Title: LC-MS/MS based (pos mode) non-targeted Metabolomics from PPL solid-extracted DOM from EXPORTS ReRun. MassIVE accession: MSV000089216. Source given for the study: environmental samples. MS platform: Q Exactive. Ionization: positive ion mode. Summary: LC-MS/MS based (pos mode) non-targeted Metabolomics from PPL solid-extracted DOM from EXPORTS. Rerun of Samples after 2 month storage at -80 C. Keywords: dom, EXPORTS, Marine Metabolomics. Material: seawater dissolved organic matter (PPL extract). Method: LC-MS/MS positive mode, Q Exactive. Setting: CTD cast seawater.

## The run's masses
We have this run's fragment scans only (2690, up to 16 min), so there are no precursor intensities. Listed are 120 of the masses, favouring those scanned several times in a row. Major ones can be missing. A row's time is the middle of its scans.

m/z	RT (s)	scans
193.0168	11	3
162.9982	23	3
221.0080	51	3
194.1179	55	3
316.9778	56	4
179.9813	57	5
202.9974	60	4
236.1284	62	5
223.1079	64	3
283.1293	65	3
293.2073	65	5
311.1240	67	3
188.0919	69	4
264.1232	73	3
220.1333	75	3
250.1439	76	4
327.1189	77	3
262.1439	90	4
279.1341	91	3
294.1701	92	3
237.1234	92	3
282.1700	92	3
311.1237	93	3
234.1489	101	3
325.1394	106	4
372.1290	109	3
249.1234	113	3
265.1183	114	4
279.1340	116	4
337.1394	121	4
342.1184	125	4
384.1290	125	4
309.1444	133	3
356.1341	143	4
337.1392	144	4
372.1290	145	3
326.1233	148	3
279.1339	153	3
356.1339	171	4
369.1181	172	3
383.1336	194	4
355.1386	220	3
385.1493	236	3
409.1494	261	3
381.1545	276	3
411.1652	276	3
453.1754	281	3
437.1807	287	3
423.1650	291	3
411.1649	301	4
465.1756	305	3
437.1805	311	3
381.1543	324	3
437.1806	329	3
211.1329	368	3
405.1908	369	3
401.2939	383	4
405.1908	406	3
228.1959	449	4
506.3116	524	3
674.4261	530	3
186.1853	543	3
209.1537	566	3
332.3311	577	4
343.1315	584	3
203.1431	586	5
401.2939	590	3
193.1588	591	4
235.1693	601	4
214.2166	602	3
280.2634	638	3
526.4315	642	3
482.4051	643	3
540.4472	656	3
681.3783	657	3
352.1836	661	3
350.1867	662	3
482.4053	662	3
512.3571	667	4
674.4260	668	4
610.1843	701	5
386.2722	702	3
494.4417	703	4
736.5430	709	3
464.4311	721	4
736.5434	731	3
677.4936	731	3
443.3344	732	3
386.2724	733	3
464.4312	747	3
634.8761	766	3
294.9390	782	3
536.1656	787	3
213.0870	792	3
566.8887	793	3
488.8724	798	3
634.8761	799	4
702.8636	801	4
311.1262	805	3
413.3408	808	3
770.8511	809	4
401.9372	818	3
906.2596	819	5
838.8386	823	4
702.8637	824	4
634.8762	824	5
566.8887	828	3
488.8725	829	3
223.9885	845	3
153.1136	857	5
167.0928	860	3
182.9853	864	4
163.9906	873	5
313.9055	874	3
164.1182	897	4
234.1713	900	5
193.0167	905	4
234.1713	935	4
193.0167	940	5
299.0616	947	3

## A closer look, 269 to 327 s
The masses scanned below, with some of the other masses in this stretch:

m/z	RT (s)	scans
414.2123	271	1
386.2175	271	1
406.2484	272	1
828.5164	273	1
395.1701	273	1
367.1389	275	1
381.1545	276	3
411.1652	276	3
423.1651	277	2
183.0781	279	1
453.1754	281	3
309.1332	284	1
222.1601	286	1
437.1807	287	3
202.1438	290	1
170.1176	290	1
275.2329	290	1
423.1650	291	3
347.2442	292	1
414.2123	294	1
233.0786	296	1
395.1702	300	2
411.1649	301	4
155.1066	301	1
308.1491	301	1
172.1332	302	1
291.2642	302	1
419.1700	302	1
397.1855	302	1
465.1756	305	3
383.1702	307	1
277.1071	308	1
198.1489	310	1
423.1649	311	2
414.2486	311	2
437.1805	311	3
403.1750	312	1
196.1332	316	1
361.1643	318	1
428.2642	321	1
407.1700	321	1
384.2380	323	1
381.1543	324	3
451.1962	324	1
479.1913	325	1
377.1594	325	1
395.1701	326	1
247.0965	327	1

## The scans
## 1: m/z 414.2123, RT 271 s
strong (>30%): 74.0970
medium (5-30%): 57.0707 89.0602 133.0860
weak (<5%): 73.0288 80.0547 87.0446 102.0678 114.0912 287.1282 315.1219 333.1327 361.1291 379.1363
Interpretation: Best ion formula, uncertain: C20H32NO8+. (p = 0.74).
Fragment ions: 57.0707 C4H9+; 73.0288 C3H5O2+; 89.0602 C4H9O2+; 133.0860 C6H13O3+

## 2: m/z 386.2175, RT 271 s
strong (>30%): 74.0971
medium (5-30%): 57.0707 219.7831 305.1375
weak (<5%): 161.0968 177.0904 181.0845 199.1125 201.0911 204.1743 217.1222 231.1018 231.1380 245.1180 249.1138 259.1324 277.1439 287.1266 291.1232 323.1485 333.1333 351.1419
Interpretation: Fragments with one fitting formula: 74.0971 C4H12N+. Formula candidates: C19H32NO7+, score 0.41. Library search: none.

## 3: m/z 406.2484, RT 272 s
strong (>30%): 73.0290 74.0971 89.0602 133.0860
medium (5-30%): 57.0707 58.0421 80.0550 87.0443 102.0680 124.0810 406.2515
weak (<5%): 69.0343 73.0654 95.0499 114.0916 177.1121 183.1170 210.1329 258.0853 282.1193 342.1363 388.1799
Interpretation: Fragments with one fitting formula: 133.0860 C6H13O3+, 89.0602 C4H9O2+, 87.0443 C4H7O2+, 74.0971 C4H12N+, 73.0290 C3H5O2+. No formula scored well. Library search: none.

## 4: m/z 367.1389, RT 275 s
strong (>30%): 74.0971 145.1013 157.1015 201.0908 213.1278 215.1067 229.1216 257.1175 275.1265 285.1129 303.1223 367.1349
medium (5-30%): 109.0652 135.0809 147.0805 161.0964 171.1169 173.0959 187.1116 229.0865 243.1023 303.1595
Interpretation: Ion C18H23O8+, likely [M+H]+ of C18H22O8; structure open. (p = 0.91).
Fragment ions: 109.0652 C7H9O+; 135.0809 C9H11O+; 145.1013 C11H13+; 147.0805 C10H11O+; 157.1015 C12H13+; 161.0964 C11H13O+; 171.1169 C13H15+; 173.0959 C12H13O+; 187.1116 C13H15O+; 201.0908 C13H13O2+; 213.1278 C15H17O+; 215.1067 C14H15O2+; 229.0865 C14H13O3+; 243.1023 C15H15O3+; 257.1175 C16H17O3+; 285.1129 C17H17O4+

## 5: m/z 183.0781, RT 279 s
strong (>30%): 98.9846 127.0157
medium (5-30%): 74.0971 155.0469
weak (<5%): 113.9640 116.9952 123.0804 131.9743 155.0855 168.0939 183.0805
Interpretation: Best structure, with high confidence: Triethyl phosphate, CCOP(=O)(OCC)OCC (C6H15O4P, [M+H]+). (p = 0.91). Likely class: Organic phosphoric acids and derivatives. This scan alone may not settle the call.
Fragment ions: 98.9846 H4O4P+; 127.0157 C2H8O4P+; 155.0469 C4H12O4P+; 183.0805 C6H16O4P+ (precursor)
Ranked candidates for C6H15O4P [M+H]+: Triethyl phosphate, CCOP(=O)(OCC)OCC (0.91); something else (0.09)

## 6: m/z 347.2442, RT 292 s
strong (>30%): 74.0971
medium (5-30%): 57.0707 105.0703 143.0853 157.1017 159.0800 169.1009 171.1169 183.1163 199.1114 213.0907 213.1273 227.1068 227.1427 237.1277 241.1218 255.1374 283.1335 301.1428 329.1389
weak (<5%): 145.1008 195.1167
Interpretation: Fragments with one fitting formula: 171.1169 C13H15+, 105.0703 C8H9+, 74.0971 C4H12N+. Formula candidates: C19H31N4O2+, score 0.15. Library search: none.

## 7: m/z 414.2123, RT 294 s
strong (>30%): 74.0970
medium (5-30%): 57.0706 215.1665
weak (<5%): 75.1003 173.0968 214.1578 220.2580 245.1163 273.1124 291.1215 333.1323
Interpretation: Best ion formula, uncertain: C20H32NO8+. This scan alone may not settle the call. (p = 0.79).
Fragment ions: 57.0706 C4H9+

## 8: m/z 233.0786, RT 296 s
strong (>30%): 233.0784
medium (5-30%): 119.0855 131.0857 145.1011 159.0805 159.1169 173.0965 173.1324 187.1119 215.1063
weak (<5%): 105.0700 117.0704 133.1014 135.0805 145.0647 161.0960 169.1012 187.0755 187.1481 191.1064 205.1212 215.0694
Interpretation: Ion C11H14NaO4+, likely [M+Na]+ of C11H14O4; structure open.

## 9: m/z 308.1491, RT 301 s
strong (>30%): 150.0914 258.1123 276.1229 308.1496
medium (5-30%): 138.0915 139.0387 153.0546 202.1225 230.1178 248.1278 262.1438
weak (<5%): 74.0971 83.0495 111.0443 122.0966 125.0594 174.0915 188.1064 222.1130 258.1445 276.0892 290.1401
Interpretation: Ion C16H22NO5+, likely [M+H]+ of C16H21NO5; structure open.

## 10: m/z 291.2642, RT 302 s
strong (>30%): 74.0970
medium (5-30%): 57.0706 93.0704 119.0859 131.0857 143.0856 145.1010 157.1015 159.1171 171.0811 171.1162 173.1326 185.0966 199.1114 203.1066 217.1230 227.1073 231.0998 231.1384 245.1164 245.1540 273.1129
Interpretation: Fragments with one fitting formula: 74.0970 C4H12N+. Formula candidates: C15H35N2O3+, score 0.10. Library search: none.

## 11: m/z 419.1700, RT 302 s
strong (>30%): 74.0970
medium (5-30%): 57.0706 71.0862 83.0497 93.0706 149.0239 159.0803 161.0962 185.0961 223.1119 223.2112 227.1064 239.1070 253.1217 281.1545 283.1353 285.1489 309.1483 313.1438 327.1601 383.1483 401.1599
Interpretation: Ion C22H27O8+, likely [M+H]+ of C22H26O8; structure open. (p = 0.84).
Fragment ions: 57.0706 C4H9+; 71.0862 C5H11+; 83.0497 C5H7O+; 93.0706 C7H9+; 149.0239 C8H5O3+; 159.0803 C11H11O+; 161.0962 C11H13O+; 185.0961 C13H13O+; 223.1119 C16H15O+; 227.1064 C15H15O2+; 239.1070 C16H15O2+; 281.1545 C19H21O2+; 285.1489 C18H21O3+; 313.1438 C19H21O4+; 327.1601 C20H23O4+; 401.1599 C22H25O7+

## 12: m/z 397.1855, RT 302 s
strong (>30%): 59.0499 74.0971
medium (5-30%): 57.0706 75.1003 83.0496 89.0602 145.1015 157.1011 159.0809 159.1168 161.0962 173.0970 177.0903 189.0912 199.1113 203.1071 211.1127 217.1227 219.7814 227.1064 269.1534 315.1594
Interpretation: Best ion formula, uncertain: C20H29O8+. (p = 0.60).
Fragment ions: 57.0706 C4H9+; 59.0499 C3H7O+; 83.0496 C5H7O+; 89.0602 C4H9O2+; 145.1015 C11H13+; 157.1011 C12H13+; 159.0809 C11H11O+; 159.1168 C12H15+; 161.0962 C11H13O+; 173.0970 C12H13O+; 189.0912 C12H13O2+; 203.1071 C13H15O2+; 211.1127 C15H15O+; 217.1227 C14H17O2+; 315.1594 C19H23O4+

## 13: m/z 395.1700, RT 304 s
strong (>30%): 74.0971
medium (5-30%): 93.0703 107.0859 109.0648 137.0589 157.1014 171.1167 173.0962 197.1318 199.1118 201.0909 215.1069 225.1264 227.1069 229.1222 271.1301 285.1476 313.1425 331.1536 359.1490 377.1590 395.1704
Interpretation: Ion C20H27O8+, likely [M+H]+ of C20H26O8; structure open.

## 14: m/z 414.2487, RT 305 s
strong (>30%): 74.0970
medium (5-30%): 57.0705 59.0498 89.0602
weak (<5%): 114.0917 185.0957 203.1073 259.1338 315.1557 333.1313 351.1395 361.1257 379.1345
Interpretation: The ion is C21H36NO7+. This scan alone may not settle the call. (p = 0.93).
Fragment ions: 57.0705 C4H9+; 59.0498 C3H7O+; 74.0970 C4H12N+; 89.0602 C4H9O2+

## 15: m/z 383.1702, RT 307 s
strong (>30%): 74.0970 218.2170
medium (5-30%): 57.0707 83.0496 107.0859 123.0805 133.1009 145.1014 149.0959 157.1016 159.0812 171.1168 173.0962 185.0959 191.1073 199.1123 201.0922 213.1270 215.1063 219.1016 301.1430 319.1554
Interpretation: Ion C19H27O8+, likely [M+H]+ of C19H26O8; structure open. (p = 0.94).
Fragment ions: 57.0707 C4H9+; 83.0496 C5H7O+; 107.0859 C8H11+; 123.0805 C8H11O+; 133.1009 C10H13+; 145.1014 C11H13+; 149.0959 C10H13O+; 157.1016 C12H13+; 159.0812 C11H11O+; 171.1168 C13H15+; 173.0962 C12H13O+; 185.0959 C13H13O+; 191.1073 C12H15O2+; 199.1123 C14H15O+; 201.0922 C13H13O2+; 219.1016 C13H15O3+; 319.1554 C18H23O5+

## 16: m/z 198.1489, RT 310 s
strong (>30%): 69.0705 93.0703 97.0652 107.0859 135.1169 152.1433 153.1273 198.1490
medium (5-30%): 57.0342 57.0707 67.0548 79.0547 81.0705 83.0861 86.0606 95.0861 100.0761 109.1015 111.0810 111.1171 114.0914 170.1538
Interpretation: Best ion formula, uncertain: C11H20NO2+. (p = 0.72).
Fragment ions: 57.0342 C3H5O+; 57.0707 C4H9+; 67.0548 C5H7+; 69.0705 C5H9+; 79.0547 C6H7+; 81.0705 C6H9+; 83.0861 C6H11+; 86.0606 C4H8NO+; 93.0703 C7H9+; 95.0861 C7H11+; 97.0652 C6H9O+; 100.0761 C5H10NO+; 107.0859 C8H11+; 109.1015 C8H13+; 111.0810 C7H11O+; 111.1171 C8H15+; 114.0914 C6H12NO+; 135.1169 C10H15+; 152.1433 C10H18N+; 153.1273 C10H17O+; 170.1538 C10H20NO+; 198.1490 C11H20NO2+ (precursor)

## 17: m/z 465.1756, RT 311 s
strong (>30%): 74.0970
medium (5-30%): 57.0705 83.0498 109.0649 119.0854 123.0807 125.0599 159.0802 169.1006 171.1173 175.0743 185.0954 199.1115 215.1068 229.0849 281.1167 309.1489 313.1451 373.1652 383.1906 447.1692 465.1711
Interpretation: Fragments with one fitting formula: 171.1173 C13H15+, 125.0599 C7H9O2+, 123.0807 C8H11O+, 109.0649 C7H9O+, 83.0498 C5H7O+, 74.0970 C4H12N+, 57.0705 C4H9+. No formula scored well. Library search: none.

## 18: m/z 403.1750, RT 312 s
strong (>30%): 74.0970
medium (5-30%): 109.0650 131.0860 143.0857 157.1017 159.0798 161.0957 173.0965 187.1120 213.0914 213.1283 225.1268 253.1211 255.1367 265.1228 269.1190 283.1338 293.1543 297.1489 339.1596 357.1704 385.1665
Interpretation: The ion is C22H27O7+.

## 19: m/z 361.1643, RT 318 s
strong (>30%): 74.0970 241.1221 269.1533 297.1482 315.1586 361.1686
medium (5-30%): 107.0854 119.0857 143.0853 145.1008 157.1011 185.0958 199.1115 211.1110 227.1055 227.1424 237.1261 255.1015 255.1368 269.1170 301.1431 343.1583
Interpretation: Mass differences fit C2H4O2 to 301.1431, CH2O2 + H2O to 297.1482, C6H10O5 to 199.1115. Fragments with one fitting formula: 119.0857 C9H11+, 74.0970 C4H12N+. No formula scored well. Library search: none.

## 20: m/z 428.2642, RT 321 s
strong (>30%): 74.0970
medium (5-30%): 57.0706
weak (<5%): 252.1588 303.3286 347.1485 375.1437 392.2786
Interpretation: Fragments with one fitting formula: 74.0970 C4H12N+. Formula candidates: C22H38NO7+, score 0.10. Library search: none.

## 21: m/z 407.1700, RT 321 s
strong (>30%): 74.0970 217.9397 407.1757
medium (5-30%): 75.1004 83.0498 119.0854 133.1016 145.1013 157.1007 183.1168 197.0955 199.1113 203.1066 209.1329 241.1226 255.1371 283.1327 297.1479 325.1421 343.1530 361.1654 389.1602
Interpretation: The ion is C21H27O8+. This scan alone may not settle the call.

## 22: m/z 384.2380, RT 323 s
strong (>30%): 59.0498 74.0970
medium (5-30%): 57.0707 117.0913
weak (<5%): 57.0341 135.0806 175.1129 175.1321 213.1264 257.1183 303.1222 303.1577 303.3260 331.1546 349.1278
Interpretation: Best ion formula, uncertain: C20H34NO6+. (p = 0.50).
Fragment ions: 57.0341 C3H5O+; 57.0707 C4H9+; 59.0498 C3H7O+; 74.0970 C4H12N+; 117.0913 C6H13O2+

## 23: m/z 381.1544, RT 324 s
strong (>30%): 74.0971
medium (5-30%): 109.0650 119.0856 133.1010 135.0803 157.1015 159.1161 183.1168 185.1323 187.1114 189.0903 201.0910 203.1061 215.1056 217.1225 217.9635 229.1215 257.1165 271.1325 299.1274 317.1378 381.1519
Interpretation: The ion is C19H25O8+. This scan alone may not settle the call.

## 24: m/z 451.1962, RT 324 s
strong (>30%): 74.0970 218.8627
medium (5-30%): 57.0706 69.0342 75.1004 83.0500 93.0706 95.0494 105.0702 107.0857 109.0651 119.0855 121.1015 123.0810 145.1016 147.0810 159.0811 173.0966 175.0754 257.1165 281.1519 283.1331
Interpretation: Best ion formula, uncertain: C23H31O9+.

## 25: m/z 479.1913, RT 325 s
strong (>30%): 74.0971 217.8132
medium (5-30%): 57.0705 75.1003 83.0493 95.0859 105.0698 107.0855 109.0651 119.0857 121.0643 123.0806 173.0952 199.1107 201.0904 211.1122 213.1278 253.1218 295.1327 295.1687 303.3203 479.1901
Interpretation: Fragments with one fitting formula: 123.0806 C8H11O+, 119.0857 C9H11+, 109.0651 C7H9O+, 107.0855 C8H11+, 105.0698 C8H9+, 95.0859 C7H11+, 83.0493 C5H7O+, 74.0971 C4H12N+, 57.0705 C4H9+. No formula scored well. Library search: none.

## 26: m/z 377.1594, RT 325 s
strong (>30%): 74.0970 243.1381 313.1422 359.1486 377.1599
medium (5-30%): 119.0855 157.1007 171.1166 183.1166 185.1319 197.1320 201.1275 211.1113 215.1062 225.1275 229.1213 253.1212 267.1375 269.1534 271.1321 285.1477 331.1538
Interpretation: Ion C20H25O7+, likely [M+H]+ of C20H24O7; structure open.

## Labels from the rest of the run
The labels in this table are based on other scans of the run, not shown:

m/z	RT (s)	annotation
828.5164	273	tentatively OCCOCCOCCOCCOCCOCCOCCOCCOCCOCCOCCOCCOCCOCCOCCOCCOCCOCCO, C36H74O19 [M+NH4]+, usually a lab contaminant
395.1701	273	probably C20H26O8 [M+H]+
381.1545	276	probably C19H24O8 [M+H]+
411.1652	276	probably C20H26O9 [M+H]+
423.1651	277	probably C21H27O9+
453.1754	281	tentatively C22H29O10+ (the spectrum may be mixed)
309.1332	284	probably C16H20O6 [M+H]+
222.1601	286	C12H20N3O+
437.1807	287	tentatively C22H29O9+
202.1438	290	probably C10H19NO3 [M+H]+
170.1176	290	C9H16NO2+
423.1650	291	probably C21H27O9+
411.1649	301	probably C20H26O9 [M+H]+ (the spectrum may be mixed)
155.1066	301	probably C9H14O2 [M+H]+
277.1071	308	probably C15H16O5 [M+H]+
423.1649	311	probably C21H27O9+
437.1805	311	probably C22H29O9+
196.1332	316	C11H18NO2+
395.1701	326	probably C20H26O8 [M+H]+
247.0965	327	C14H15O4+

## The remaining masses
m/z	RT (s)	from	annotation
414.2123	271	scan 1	tentatively C20H32NO8+
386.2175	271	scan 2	unknown
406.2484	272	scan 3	unknown
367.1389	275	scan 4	probably C18H22O8 [M+H]+
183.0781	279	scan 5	likely Triethyl phosphate, C6H15O4P [M+H]+, usually a lab contaminant
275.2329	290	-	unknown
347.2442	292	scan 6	unknown
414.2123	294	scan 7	tentatively C20H32NO8+
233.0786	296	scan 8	probably C11H14O4 [M+Na]+
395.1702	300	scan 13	probably C20H26O8 [M+H]+
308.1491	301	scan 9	probably C16H21NO5 [M+H]+
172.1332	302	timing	probably [M+NH4]+ of the molecule that gives 155.1066 (C9H14O2)
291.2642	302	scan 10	unknown
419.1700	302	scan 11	probably C22H26O8 [M+H]+
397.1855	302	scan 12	tentatively C20H29O8+
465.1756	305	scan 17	unknown
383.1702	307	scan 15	probably C19H26O8 [M+H]+
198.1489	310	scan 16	tentatively C11H20NO2+
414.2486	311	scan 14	probably C21H36NO7+
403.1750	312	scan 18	probably C22H27O7+
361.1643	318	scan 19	unknown
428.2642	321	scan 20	unknown
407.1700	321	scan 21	probably C21H27O8+
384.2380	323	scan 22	tentatively C20H34NO6+
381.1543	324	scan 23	probably C19H25O8+
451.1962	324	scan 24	tentatively C23H31O9+
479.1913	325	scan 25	unknown
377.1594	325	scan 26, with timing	probably [M+H-H2O]+ of the molecule that gives 395.1701 (C20H26O8)

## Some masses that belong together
- At 301 s, 2 masses probably come from one molecule, C9H14O2: 155.1066 [M+H]+ and 172.1332 [M+NH4]+.
- At 326 s, 2 masses probably come from one molecule, C20H26O8: 395.1701 [M+H]+ and 377.1594 [M+H-H2O]+.